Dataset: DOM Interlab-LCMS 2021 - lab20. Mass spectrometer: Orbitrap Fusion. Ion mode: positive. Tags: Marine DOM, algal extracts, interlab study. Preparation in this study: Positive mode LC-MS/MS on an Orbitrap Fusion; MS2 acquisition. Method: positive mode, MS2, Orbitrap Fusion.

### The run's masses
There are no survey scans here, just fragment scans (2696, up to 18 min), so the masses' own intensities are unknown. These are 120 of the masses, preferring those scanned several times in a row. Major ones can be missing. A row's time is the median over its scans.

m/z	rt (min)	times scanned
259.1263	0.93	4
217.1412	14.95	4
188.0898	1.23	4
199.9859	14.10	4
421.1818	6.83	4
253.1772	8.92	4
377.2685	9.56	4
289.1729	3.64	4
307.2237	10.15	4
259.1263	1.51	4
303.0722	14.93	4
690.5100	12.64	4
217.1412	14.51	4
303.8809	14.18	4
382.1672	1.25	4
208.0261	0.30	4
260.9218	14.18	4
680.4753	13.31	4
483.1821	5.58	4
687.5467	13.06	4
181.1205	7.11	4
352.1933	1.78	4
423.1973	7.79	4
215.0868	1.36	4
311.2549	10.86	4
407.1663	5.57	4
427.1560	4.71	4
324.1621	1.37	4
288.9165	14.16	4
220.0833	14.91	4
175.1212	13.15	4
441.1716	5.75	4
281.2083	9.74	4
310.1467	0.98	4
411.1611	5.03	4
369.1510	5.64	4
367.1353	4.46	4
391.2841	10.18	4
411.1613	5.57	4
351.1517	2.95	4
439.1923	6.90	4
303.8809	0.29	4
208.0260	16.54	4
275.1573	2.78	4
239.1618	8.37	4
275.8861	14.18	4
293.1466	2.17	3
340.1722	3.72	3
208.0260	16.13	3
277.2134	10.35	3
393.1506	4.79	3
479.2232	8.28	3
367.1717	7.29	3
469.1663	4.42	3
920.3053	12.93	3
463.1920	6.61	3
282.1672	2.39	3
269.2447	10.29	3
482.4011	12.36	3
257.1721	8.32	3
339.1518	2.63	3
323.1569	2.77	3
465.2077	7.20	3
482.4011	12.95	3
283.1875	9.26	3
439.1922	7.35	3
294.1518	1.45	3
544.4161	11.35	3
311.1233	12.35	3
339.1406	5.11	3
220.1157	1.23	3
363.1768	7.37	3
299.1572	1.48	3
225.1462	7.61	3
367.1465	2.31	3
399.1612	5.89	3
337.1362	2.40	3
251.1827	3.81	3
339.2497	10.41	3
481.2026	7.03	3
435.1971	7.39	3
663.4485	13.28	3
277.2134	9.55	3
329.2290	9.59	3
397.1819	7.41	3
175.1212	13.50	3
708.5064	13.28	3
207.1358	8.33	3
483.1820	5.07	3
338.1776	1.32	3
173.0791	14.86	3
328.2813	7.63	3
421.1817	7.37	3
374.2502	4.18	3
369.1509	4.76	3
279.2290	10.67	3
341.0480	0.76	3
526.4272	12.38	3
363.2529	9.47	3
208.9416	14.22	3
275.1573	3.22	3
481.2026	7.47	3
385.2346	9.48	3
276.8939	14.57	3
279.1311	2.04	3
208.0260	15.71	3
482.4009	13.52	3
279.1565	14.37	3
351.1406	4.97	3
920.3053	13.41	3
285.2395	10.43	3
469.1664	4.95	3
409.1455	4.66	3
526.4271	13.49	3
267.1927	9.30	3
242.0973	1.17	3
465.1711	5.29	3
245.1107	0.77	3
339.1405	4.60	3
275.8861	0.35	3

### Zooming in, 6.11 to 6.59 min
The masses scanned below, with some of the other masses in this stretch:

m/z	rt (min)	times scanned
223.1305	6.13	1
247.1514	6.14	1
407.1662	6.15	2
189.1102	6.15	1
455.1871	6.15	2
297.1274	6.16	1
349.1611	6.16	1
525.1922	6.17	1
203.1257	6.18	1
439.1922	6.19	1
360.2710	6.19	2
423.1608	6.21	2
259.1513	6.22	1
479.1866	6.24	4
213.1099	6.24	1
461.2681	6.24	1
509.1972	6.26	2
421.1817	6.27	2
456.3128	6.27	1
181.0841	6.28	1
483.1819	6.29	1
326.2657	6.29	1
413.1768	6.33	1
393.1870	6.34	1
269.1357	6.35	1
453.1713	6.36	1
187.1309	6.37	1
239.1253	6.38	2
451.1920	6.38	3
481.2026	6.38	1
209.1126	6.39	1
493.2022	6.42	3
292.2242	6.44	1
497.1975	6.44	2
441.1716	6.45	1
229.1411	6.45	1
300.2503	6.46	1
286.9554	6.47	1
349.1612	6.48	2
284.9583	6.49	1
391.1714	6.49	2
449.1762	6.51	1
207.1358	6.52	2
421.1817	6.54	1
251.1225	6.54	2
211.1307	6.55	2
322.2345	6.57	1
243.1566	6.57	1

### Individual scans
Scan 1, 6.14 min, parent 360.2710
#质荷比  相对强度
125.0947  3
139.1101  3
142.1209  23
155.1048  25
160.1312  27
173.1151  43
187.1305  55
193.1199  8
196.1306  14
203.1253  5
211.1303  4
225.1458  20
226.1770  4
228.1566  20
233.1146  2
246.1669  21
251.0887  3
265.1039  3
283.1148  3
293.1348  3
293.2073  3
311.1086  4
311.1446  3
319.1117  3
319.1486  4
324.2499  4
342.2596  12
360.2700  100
Likely formula C19H37NO5 ([M+H]+, ion C19H38NO5+).
Assigned peaks: m/z 360.2700 precursor; m/z 342.2596 C19H36NO4+ (H2O lost); m/z 324.2499 C19H34NO3+ (2 H2O lost); m/z 293.2073 C18H29O3+; m/z 246.1669 C12H24NO4+; m/z 228.1566 C12H22NO3+; m/z 226.1770 C13H24NO2+; m/z 203.1253 C10H19O4+; m/z 196.1306 C11H18NO2+; m/z 193.1199 C12H17O2+; m/z 187.1305 C10H19O3+; m/z 173.1151 C9H17O3+; m/z 160.1312 C8H18NO2+; m/z 155.1048 C9H15O2+; m/z 142.1209 C8H16NO+; m/z 139.1101 C9H15O+; m/z 125.0947 C8H13O+

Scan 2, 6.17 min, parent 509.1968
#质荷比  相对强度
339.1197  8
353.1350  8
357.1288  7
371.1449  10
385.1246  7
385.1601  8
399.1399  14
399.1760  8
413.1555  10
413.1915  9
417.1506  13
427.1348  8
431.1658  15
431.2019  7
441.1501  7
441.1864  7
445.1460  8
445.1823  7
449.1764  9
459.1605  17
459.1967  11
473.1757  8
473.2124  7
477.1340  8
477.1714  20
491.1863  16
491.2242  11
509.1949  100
Ion formula probably C25H33O11+.
Assigned peaks: m/z 509.1949 precursor; m/z 491.1863 C25H31O10+ (H2O lost); m/z 477.1714 C24H29O10+ (CH4O lost); m/z 473.1757 C25H29O9+ (2 H2O lost); m/z 459.1605 C24H27O9+; m/z 449.1764 C23H29O9+ (C2H4O2 lost); m/z 441.1501 C24H25O8+; m/z 431.2019 C24H31O7+ (CH2O4 lost); m/z 431.1658 C23H27O8+ (C2H6O3 lost); m/z 427.1348 C23H23O8+; m/z 417.1506 C22H25O8+ (C3H8O3 lost); m/z 413.1915 C24H29O6+ (CH4O5 lost); m/z 413.1555 C23H25O7+; m/z 399.1760 C23H27O6+; m/z 399.1399 C22H23O7+; m/z 385.1601 C22H25O6+; m/z 371.1449 C21H23O6+; m/z 357.1288 C20H21O6+

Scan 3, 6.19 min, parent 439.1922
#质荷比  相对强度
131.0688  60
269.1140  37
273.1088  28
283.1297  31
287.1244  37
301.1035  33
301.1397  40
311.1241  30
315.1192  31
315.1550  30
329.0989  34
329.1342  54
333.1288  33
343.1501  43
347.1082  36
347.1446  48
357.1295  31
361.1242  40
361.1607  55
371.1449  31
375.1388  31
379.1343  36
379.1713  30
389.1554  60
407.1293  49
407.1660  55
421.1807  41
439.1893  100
Likely formula C22H30O9 ([M+H]+, ion C22H31O9+).
Assigned peaks: m/z 439.1893 precursor; m/z 421.1807 C22H29O8+ (H2O lost); m/z 407.1660 C21H27O8+ (CH4O lost); m/z 389.1554 C21H25O7+; m/z 379.1713 C20H27O7+ (C2H4O2 lost); m/z 379.1343 C19H23O8+ (C3H8O lost); m/z 375.1388 C20H23O7+; m/z 371.1449 C21H23O6+; m/z 361.1607 C20H25O6+ (C2H6O3 lost); m/z 361.1242 C19H21O7+; m/z 357.1295 C20H21O6+; m/z 347.1446 C19H23O6+ (C3H8O3 lost); m/z 343.1501 C20H23O5+; m/z 333.1288 C18H21O6+; m/z 329.1342 C19H21O5+; m/z 315.1550 C19H23O4+; m/z 311.1241 C19H19O4+; m/z 301.1397 C18H21O4+; m/z 287.1244 C17H19O4+; m/z 273.1088 C16H17O4+; m/z 131.0688 C6H11O3+

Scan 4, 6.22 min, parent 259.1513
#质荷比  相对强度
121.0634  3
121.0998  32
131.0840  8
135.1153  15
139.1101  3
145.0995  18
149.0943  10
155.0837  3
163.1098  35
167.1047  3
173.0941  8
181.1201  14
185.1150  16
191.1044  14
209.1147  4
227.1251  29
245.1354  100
Likely formula C13H22O5 ([M+H]+, ion C13H23O5+).
Assigned peaks: m/z 245.1354 C12H21O5+ (CH2 lost); m/z 227.1251 C12H19O4+ (CH4O lost); m/z 191.1044 C12H15O2+; m/z 185.1150 C10H17O3+ (C3H6O2 lost); m/z 181.1201 C11H17O2+ (C2H6O3 lost); m/z 173.0941 C12H13O+; m/z 163.1098 C11H15O+; m/z 149.0943 C10H13O+; m/z 145.0995 C11H13+; m/z 135.1153 C10H15+; m/z 131.0840 C10H11+; m/z 121.0998 C9H13+

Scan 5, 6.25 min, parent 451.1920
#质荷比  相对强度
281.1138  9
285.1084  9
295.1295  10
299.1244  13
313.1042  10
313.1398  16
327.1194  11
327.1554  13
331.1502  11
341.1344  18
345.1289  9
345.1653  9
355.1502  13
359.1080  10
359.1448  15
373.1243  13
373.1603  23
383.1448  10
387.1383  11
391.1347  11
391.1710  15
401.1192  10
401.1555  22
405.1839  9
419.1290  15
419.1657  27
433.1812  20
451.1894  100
The ion is C23H31O9+.
Assigned peaks: m/z 451.1894 precursor; m/z 433.1812 C23H29O8+ (H2O lost); m/z 419.1657 C22H27O8+ (CH4O lost); m/z 401.1555 C22H25O7+; m/z 391.1710 C21H27O7+ (C2H4O2 lost); m/z 391.1347 C20H23O8+ (C3H8O lost); m/z 387.1383 C21H23O7+; m/z 383.1448 C22H23O6+; m/z 373.1603 C21H25O6+ (C2H6O3 lost); m/z 373.1243 C20H21O7+; m/z 359.1448 C20H23O6+ (C3H8O3 lost); m/z 355.1502 C21H23O5+; m/z 345.1653 C20H25O5+; m/z 345.1289 C19H21O6+; m/z 341.1344 C20H21O5+; m/z 331.1502 C19H23O5+; m/z 327.1554 C20H23O4+; m/z 313.1398 C19H21O4+; m/z 299.1244 C18H19O4+; m/z 285.1084 C17H17O4+

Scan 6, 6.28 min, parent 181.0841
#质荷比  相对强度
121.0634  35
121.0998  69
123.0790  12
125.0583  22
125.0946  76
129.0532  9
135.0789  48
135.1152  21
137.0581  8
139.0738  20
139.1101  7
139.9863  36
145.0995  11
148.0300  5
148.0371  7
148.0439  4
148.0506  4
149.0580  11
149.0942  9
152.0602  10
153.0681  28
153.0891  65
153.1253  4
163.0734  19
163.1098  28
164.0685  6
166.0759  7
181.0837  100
The ion is C10H13O3+.
Assigned peaks: m/z 181.0837 precursor; m/z 163.0734 C10H11O2+ (H2O lost); m/z 153.0891 C9H13O2+ (CO lost); m/z 149.0580 C9H9O2+ (CH4O lost); m/z 139.0738 C8H11O2+ (C2H2O lost); m/z 137.0581 C8H9O2+ (C2H4O lost); m/z 135.0789 C9H11O+ (CH2O2 lost); m/z 129.0532 C6H9O3+ (C4H4 lost); m/z 125.0946 C8H13O+ (C2O2 lost); m/z 125.0583 C7H9O2+ (C3H4O lost); m/z 123.0790 C8H11O+ (C2H2O2 lost); m/z 121.0634 C8H9O+ (C2H4O2 lost)

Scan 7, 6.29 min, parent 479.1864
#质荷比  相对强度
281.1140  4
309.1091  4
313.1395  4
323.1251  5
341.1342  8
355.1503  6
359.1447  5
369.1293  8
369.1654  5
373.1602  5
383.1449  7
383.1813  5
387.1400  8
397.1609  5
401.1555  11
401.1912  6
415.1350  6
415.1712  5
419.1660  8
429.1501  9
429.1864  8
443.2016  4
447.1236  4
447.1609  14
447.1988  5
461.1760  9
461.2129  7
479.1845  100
The ion is C24H31O10+.
Assigned peaks: m/z 479.1845 precursor; m/z 461.1760 C24H29O9+ (H2O lost); m/z 447.1609 C23H27O9+ (CH4O lost); m/z 429.1501 C23H25O8+; m/z 419.1660 C22H27O8+ (C2H4O2 lost); m/z 415.1712 C23H27O7+ (CH2O2 + H2O lost); m/z 415.1350 C22H23O8+; m/z 401.1912 C23H29O6+ (CH2O4 lost); m/z 401.1555 C22H25O7+ (C2H6O3 lost); m/z 397.1609 C23H25O6+; m/z 387.1400 C21H23O7+ (C3H8O3 lost); m/z 383.1813 C23H27O5+ (CH4O5 lost); m/z 383.1449 C22H23O6+; m/z 373.1602 C21H25O6+; m/z 369.1654 C22H25O5+; m/z 369.1293 C21H21O6+; m/z 359.1447 C20H23O6+; m/z 355.1503 C21H23O5+; m/z 341.1342 C20H21O5+; m/z 313.1395 C19H21O4+; m/z 281.1140 C18H17O3+

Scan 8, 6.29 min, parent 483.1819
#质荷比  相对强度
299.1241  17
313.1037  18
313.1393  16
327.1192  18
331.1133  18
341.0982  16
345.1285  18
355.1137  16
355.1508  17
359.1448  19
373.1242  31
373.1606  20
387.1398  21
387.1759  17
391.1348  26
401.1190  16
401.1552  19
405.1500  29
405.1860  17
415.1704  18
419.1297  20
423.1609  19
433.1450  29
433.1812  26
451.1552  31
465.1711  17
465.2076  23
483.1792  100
Likely formula C23H30O11 ([M+H]+, ion C23H31O11+).
Assigned peaks: m/z 483.1792 precursor; m/z 465.1711 C23H29O10+ (H2O lost); m/z 451.1552 C22H27O10+ (CH4O lost); m/z 433.1450 C22H25O9+; m/z 423.1609 C21H27O9+ (C2H4O2 lost); m/z 419.1297 C21H23O9+; m/z 405.1860 C22H29O7+ (CH2O4 lost); m/z 405.1500 C21H25O8+ (C2H6O3 lost); m/z 401.1552 C22H25O7+; m/z 401.1190 C21H21O8+; m/z 391.1348 C20H23O8+ (C3H8O3 lost); m/z 387.1759 C22H27O6+ (CH4O5 lost); m/z 387.1398 C21H23O7+; m/z 373.1606 C21H25O6+; m/z 373.1242 C20H21O7+; m/z 359.1448 C20H23O6+; m/z 355.1508 C21H23O5+; m/z 355.1137 C20H19O6+; m/z 345.1285 C19H21O6+; m/z 331.1133 C18H19O6+; m/z 313.1393 C19H21O4+; m/z 299.1241 C18H19O4+

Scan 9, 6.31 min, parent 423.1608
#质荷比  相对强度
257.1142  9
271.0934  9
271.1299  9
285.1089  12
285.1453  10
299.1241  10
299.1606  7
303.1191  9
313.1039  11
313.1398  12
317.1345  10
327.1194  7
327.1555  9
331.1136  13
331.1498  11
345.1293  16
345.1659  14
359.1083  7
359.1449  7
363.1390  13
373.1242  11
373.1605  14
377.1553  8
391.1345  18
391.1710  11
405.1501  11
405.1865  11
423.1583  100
The ion is C21H27O9+.
Assigned peaks: m/z 423.1583 precursor; m/z 405.1501 C21H25O8+ (H2O lost); m/z 391.1345 C20H23O8+ (CH4O lost); m/z 377.1553 C20H25O7+ (CH2O2 lost); m/z 373.1242 C20H21O7+; m/z 363.1390 C19H23O7+ (C2H4O2 lost); m/z 359.1449 C20H23O6+ (CH2O2 + H2O lost); m/z 359.1083 C19H19O7+; m/z 345.1659 C20H25O5+ (CH2O4 lost); m/z 345.1293 C19H21O6+ (C2H6O3 lost); m/z 331.1498 C19H23O5+ (C2H4O4 lost); m/z 331.1136 C18H19O6+ (C3H8O3 lost); m/z 327.1555 C20H23O4+ (CH4O5 lost); m/z 327.1194 C19H19O5+; m/z 317.1345 C18H21O5+; m/z 313.1398 C19H21O4+; m/z 313.1039 C18H17O5+; m/z 303.1191 C17H19O5+; m/z 299.1606 C19H23O3+; m/z 299.1241 C18H19O4+; m/z 285.1453 C18H21O3+; m/z 285.1089 C17H17O4+; m/z 271.1299 C17H19O3+; m/z 271.0934 C16H15O4+; m/z 257.1142 C16H17O3+

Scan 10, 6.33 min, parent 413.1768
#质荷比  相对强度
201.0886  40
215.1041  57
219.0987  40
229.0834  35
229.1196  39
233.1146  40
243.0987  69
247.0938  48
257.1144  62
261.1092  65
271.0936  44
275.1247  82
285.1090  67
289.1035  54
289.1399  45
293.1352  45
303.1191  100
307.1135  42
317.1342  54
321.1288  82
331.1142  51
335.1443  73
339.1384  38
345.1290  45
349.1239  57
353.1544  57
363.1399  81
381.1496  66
Likely formula C20H28O9 ([M+H]+, ion C20H29O9+).
Assigned peaks: m/z 381.1496 C19H25O8+ (CH4O lost); m/z 363.1399 C19H23O7+; m/z 353.1544 C18H25O7+ (C2H4O2 lost); m/z 349.1239 C18H21O7+; m/z 345.1290 C19H21O6+; m/z 335.1443 C18H23O6+ (C2H6O3 lost); m/z 331.1142 C18H19O6+; m/z 321.1288 C17H21O6+ (C3H8O3 lost); m/z 317.1342 C18H21O5+; m/z 307.1135 C16H19O6+; m/z 303.1191 C17H19O5+; m/z 293.1352 C16H21O5+; m/z 289.1399 C17H21O4+; m/z 285.1090 C17H17O4+; m/z 275.1247 C16H19O4+; m/z 261.1092 C15H17O4+; m/z 247.0938 C14H15O4+; m/z 233.1146 C14H17O3+; m/z 229.1196 C15H17O2+; m/z 219.0987 C13H15O3+; m/z 215.1041 C14H15O2+; m/z 201.0886 C13H13O2+

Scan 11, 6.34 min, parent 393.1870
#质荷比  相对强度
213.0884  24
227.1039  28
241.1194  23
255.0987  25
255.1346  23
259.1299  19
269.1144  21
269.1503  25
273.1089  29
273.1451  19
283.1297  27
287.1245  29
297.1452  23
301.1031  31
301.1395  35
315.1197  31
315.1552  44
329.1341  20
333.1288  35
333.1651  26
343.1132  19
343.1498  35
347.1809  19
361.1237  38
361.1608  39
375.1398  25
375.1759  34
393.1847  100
The ion is C21H29O7+.
Assigned peaks: m/z 393.1847 precursor; m/z 375.1759 C21H27O6+ (H2O lost); m/z 361.1608 C20H25O6+ (CH4O lost); m/z 347.1809 C20H27O5+ (CH2O2 lost); m/z 343.1498 C20H23O5+; m/z 333.1651 C19H25O5+ (C2H4O2 lost); m/z 333.1288 C18H21O6+ (C3H8O lost); m/z 329.1341 C19H21O5+; m/z 315.1552 C19H23O4+ (C2H6O3 lost); m/z 315.1197 C18H19O5+; m/z 301.1395 C18H21O4+ (C3H8O3 lost); m/z 297.1452 C19H21O3+; m/z 287.1245 C17H19O4+; m/z 283.1297 C18H19O3+; m/z 273.1451 C17H21O3+; m/z 273.1089 C16H17O4+; m/z 269.1503 C18H21O2+; m/z 259.1299 C16H19O3+; m/z 255.1346 C17H19O2+; m/z 241.1194 C16H17O2+; m/z 227.1039 C15H15O2+; m/z 213.0884 C14H13O2+

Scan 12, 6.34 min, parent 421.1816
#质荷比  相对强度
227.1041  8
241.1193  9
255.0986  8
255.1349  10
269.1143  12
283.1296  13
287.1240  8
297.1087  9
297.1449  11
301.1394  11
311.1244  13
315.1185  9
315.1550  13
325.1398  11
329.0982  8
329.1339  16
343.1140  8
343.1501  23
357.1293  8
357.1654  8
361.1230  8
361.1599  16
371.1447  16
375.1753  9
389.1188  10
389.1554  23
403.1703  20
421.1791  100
Appears at about the same time as scan 3, and the two masses fit one molecule, C22H30O9, as [M+H]+ there and [M+H-H2O]+ here. So this ion is probably C22H29O8+.
Assigned peaks: m/z 421.1791 precursor; m/z 403.1703 C22H27O7+ (H2O lost); m/z 389.1554 C21H25O7+ (CH4O lost); m/z 375.1753 C21H27O6+ (CH2O2 lost); m/z 371.1447 C21H23O6+; m/z 361.1599 C20H25O6+ (C2H4O2 lost); m/z 361.1230 C19H21O7+ (C3H8O lost); m/z 357.1654 C21H25O5+ (CH2O2 + H2O lost); m/z 357.1293 C20H21O6+; m/z 343.1501 C20H23O5+ (C2H6O3 lost); m/z 343.1140 C19H19O6+; m/z 329.1339 C19H21O5+ (C3H8O3 lost); m/z 325.1398 C20H21O4+; m/z 315.1550 C19H23O4+; m/z 315.1185 C18H19O5+; m/z 311.1244 C19H19O4+; m/z 301.1394 C18H21O4+; m/z 297.1449 C19H21O3+; m/z 287.1240 C17H19O4+; m/z 283.1296 C18H19O3+; m/z 269.1143 C17H17O3+; m/z 255.1349 C17H19O2+; m/z 255.0986 C16H15O3+; m/z 241.1193 C16H17O2+; m/z 227.1041 C15H15O2+

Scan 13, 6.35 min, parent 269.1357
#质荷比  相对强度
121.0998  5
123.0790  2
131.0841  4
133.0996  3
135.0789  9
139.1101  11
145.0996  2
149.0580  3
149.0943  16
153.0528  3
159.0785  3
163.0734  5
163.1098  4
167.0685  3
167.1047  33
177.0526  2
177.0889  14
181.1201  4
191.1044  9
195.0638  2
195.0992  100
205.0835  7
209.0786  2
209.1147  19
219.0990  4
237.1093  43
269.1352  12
Likely formula C14H20O5 ([M+H]+, ion C14H21O5+).
Assigned peaks: m/z 269.1352 precursor; m/z 237.1093 C13H17O4+ (CH4O lost); m/z 219.0990 C13H15O3+; m/z 209.1147 C12H17O3+ (C2H4O2 lost); m/z 205.0835 C12H13O3+; m/z 195.0992 C11H15O3+ (C3H6O2 lost); m/z 191.1044 C12H15O2+ (C2H6O3 lost); m/z 177.0889 C11H13O2+ (C3H8O3 lost); m/z 167.1047 C10H15O2+; m/z 163.0734 C10H11O2+; m/z 149.0943 C10H13O+; m/z 139.1101 C9H15O+; m/z 135.0789 C9H11O+; m/z 121.0998 C9H13+

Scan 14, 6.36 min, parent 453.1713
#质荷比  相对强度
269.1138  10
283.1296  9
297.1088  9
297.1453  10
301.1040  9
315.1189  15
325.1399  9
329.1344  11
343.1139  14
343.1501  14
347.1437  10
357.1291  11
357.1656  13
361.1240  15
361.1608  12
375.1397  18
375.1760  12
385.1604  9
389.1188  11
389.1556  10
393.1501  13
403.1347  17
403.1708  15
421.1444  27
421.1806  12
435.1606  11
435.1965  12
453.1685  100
Likely formula C22H28O10 ([M+H]+, ion C22H29O10+).
Assigned peaks: m/z 453.1685 precursor; m/z 435.1606 C22H27O9+ (H2O lost); m/z 421.1444 C21H25O9+ (CH4O lost); m/z 403.1347 C21H23O8+; m/z 393.1501 C20H25O8+ (C2H4O2 lost); m/z 389.1556 C21H25O7+ (CH2O2 + H2O lost); m/z 389.1188 C20H21O8+; m/z 375.1760 C21H27O6+ (CH2O4 lost); m/z 375.1397 C20H23O7+ (C2H6O3 lost); m/z 361.1608 C20H25O6+ (C2H4O4 lost); m/z 361.1240 C19H21O7+ (C3H8O3 lost); m/z 357.1656 C21H25O5+ (CH4O5 lost); m/z 357.1291 C20H21O6+; m/z 343.1501 C20H23O5+; m/z 343.1139 C19H19O6+; m/z 329.1344 C19H21O5+; m/z 325.1399 C20H21O4+; m/z 315.1189 C18H19O5+; m/z 301.1040 C17H17O5+; m/z 297.1453 C19H21O3+; m/z 283.1296 C18H19O3+; m/z 269.1138 C17H17O3+

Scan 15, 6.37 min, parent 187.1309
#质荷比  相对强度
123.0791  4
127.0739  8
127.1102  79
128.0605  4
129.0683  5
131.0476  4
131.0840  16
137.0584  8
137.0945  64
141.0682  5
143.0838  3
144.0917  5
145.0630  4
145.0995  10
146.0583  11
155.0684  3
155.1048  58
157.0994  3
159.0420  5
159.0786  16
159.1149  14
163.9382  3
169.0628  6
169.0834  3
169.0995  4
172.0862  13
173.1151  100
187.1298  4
Likely formula C10H18O3 ([M+H]+, ion C10H19O3+).
Assigned peaks: m/z 187.1298 precursor; m/z 173.1151 C9H17O3+ (CH2 lost); m/z 155.1048 C9H15O2+ (CH4O lost); m/z 137.0945 C9H13O+; m/z 127.1102 C8H15O+ (C2H4O2 lost); m/z 127.0739 C7H11O2+ (C3H8O lost)

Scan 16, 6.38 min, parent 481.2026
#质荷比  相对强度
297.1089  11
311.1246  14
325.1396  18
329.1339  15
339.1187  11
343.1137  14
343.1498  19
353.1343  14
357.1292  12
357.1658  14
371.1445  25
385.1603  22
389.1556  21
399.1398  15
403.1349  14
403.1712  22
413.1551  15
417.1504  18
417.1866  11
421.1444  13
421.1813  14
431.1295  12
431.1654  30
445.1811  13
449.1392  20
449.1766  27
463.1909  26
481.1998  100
Ion formula probably C24H33O10+. Another ion of the same compound would help confirm this.
Assigned peaks: m/z 481.1998 precursor; m/z 463.1909 C24H31O9+ (H2O lost); m/z 449.1766 C23H29O9+ (CH4O lost); m/z 445.1811 C24H29O8+ (2 H2O lost); m/z 431.1654 C23H27O8+; m/z 421.1813 C22H29O8+ (C2H4O2 lost); m/z 421.1444 C21H25O9+ (C3H8O lost); m/z 417.1866 C23H29O7+ (CH2O2 + H2O lost); m/z 417.1504 C22H25O8+; m/z 413.1551 C23H25O7+; m/z 403.1712 C22H27O7+ (C2H6O3 lost); m/z 403.1349 C21H23O8+; m/z 399.1398 C22H23O7+; m/z 389.1556 C21H25O7+ (C3H8O3 lost); m/z 385.1603 C22H25O6+; m/z 371.1445 C21H23O6+; m/z 357.1658 C21H25O5+; m/z 353.1343 C21H21O5+; m/z 343.1498 C20H23O5+; m/z 329.1339 C19H21O5+

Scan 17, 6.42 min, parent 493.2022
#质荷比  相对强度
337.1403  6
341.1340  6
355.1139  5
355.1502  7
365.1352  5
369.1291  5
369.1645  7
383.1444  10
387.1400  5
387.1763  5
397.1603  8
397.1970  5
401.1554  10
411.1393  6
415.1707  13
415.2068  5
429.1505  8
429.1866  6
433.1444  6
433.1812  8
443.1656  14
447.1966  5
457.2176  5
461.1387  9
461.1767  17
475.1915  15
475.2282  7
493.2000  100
Ion formula probably C25H33O10+.
Assigned peaks: m/z 493.2000 precursor; m/z 475.1915 C25H31O9+ (H2O lost); m/z 447.1966 C24H31O8+ (CH2O2 lost); m/z 443.1656 C24H27O8+; m/z 433.1812 C23H29O8+ (C2H4O2 lost); m/z 433.1444 C22H25O9+ (C3H8O lost); m/z 429.1866 C24H29O7+ (CH2O2 + H2O lost); m/z 429.1505 C23H25O8+; m/z 415.2068 C24H31O6+ (CH2O4 lost); m/z 415.1707 C23H27O7+ (C2H6O3 lost); m/z 411.1393 C23H23O7+; m/z 401.1554 C22H25O7+ (C3H8O3 lost); m/z 397.1970 C24H29O5+ (CH4O5 lost); m/z 397.1603 C23H25O6+; m/z 387.1763 C22H27O6+; m/z 387.1400 C21H23O7+; m/z 383.1444 C22H23O6+; m/z 369.1645 C22H25O5+; m/z 365.1352 C22H21O5+; m/z 355.1502 C21H23O5+; m/z 341.1340 C20H21O5+

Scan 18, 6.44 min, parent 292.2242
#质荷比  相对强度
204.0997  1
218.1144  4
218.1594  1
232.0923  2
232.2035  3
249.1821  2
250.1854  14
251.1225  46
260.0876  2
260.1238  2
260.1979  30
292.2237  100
Likely formula C18H29NO2 ([M+H]+, ion C18H30NO2+).

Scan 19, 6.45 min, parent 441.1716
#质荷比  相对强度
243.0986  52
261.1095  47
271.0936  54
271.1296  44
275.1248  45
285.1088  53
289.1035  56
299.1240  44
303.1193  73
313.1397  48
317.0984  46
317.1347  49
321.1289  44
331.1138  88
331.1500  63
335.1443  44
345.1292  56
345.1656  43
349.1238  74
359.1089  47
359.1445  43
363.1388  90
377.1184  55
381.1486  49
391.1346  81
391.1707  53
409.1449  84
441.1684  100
Likely formula C21H28O10 ([M+H]+, ion C21H29O10+).
Assigned peaks: m/z 441.1684 precursor; m/z 409.1449 C20H25O9+ (CH4O lost); m/z 391.1346 C20H23O8+; m/z 377.1184 C19H21O8+; m/z 363.1388 C19H23O7+ (C2H6O3 lost); m/z 359.1445 C20H23O6+; m/z 359.1089 C19H19O7+; m/z 349.1238 C18H21O7+ (C3H8O3 lost); m/z 345.1656 C20H25O5+ (CH4O5 lost); m/z 345.1292 C19H21O6+; m/z 335.1443 C18H23O6+; m/z 331.1500 C19H23O5+; m/z 331.1138 C18H19O6+; m/z 321.1289 C17H21O6+; m/z 317.1347 C18H21O5+; m/z 313.1397 C19H21O4+; m/z 303.1193 C17H19O5+; m/z 299.1240 C18H19O4+; m/z 289.1035 C16H17O5+; m/z 275.1248 C16H19O4+; m/z 271.1296 C17H19O3+; m/z 261.1095 C15H17O4+; m/z 243.0986 C15H15O3+

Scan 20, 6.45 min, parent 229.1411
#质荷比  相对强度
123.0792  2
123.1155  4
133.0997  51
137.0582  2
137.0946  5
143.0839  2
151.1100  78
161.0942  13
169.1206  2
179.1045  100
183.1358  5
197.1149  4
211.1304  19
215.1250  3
Likely formula C12H20O4 ([M+H]+, ion C12H21O4+).
Assigned peaks: m/z 211.1304 C12H19O3+ (H2O lost); m/z 183.1358 C11H19O2+ (CH2O2 lost); m/z 179.1045 C11H15O2+; m/z 161.0942 C11H13O+; m/z 151.1100 C10H15O+ (C2H6O3 lost); m/z 137.0946 C9H13O+ (C3H8O3 lost); m/z 133.0997 C10H13+; m/z 123.1155 C9H15+

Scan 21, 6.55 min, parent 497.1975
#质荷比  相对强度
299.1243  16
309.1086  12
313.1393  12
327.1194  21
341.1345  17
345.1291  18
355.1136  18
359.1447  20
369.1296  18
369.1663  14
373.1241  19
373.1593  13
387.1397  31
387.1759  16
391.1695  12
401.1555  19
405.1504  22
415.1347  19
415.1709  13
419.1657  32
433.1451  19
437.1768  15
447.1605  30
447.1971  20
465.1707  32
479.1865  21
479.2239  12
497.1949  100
Ion formula probably C24H33O11+.
Assigned peaks: m/z 497.1949 precursor; m/z 479.1865 C24H31O10+ (H2O lost); m/z 465.1707 C23H29O10+ (CH4O lost); m/z 447.1605 C23H27O9+; m/z 437.1768 C22H29O9+ (C2H4O2 lost); m/z 433.1451 C22H25O9+; m/z 419.1657 C22H27O8+ (C2H6O3 lost); m/z 415.1709 C23H27O7+; m/z 415.1347 C22H23O8+; m/z 405.1504 C21H25O8+ (C3H8O3 lost); m/z 401.1555 C22H25O7+; m/z 391.1695 C21H27O7+; m/z 387.1759 C22H27O6+; m/z 387.1397 C21H23O7+; m/z 373.1593 C21H25O6+; m/z 369.1663 C22H25O5+; m/z 369.1296 C21H21O6+; m/z 359.1447 C20H23O6+; m/z 345.1291 C19H21O6+; m/z 313.1393 C19H21O4+; m/z 299.1243 C18H19O4+

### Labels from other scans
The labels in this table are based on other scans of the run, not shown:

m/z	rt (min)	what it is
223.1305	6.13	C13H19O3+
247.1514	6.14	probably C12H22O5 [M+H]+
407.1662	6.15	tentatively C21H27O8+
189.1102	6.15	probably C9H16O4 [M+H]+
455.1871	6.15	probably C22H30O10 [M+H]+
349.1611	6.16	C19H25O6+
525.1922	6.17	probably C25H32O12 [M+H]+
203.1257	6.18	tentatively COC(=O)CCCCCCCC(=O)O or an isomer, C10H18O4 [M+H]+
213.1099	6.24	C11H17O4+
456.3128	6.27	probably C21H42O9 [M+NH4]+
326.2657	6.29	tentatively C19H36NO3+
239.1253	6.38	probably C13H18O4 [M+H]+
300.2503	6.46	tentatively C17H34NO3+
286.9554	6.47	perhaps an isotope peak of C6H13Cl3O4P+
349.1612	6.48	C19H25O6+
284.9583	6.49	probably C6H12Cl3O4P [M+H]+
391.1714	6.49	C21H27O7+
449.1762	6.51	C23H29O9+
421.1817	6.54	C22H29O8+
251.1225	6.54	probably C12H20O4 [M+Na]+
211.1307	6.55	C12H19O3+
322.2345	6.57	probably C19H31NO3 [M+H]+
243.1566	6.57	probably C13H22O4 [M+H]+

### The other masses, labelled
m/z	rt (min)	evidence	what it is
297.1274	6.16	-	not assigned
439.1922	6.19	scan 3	probably C22H30O9 [M+H]+
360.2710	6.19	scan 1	probably C19H37NO5 [M+H]+
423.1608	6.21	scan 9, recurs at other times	C21H27O9+ (perhaps background, or a peak's tail)
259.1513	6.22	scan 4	probably C13H22O5 [M+H]+
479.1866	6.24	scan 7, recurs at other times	C24H31O10+ (perhaps background, or a peak's tail)
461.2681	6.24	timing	probably [M+Na]+ of the molecule that gives 456.3128 (C21H42O9)
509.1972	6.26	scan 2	tentatively C25H33O11+
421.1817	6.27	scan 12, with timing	probably [M+H-H2O]+ of the molecule that gives 439.1922 (C22H30O9)
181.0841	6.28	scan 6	C10H13O3+
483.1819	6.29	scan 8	probably C23H30O11 [M+H]+
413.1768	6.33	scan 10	probably C20H28O9 [M+H]+
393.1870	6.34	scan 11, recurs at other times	C21H29O7+ (perhaps background, or a peak's tail)
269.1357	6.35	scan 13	probably C14H20O5 [M+H]+
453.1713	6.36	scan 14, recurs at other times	probably C22H28O10 [M+H]+ (perhaps background, or a peak's tail)
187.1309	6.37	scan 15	probably C10H18O3 [M+H]+
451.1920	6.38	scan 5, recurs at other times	C23H31O9+ (perhaps background, or a peak's tail)
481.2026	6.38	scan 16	tentatively C24H33O10+
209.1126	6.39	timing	probably [M+Na]+ of the molecule that gives 187.1309 (C10H18O3)
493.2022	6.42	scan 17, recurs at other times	tentatively C25H33O10+ (perhaps background, or a peak's tail)
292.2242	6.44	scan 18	probably C18H29NO2 [M+H]+
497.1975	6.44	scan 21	tentatively C24H33O11+
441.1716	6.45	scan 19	probably C21H28O10 [M+H]+
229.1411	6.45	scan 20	probably C12H20O4 [M+H]+
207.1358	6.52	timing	probably [M+H-2H2O]+ of the molecule that gives 243.1566 (C13H22O4)

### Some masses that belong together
- At 6.19 min, 2 masses probably come from one molecule, C22H30O9: 439.1922 [M+H]+ and 421.1817 [M+H-H2O]+.
- At 6.27 min, 2 masses probably come from one molecule, C21H42O9: 456.3128 [M+NH4]+ and 461.2681 [M+Na]+.
- At 6.37 min, 2 masses probably come from one molecule, C10H18O3: 187.1309 [M+H]+ and 209.1126 [M+Na]+.
- At 6.57 min, 2 masses probably come from one molecule, C13H22O4: 243.1566 [M+H]+ and 207.1358 [M+H-2H2O]+.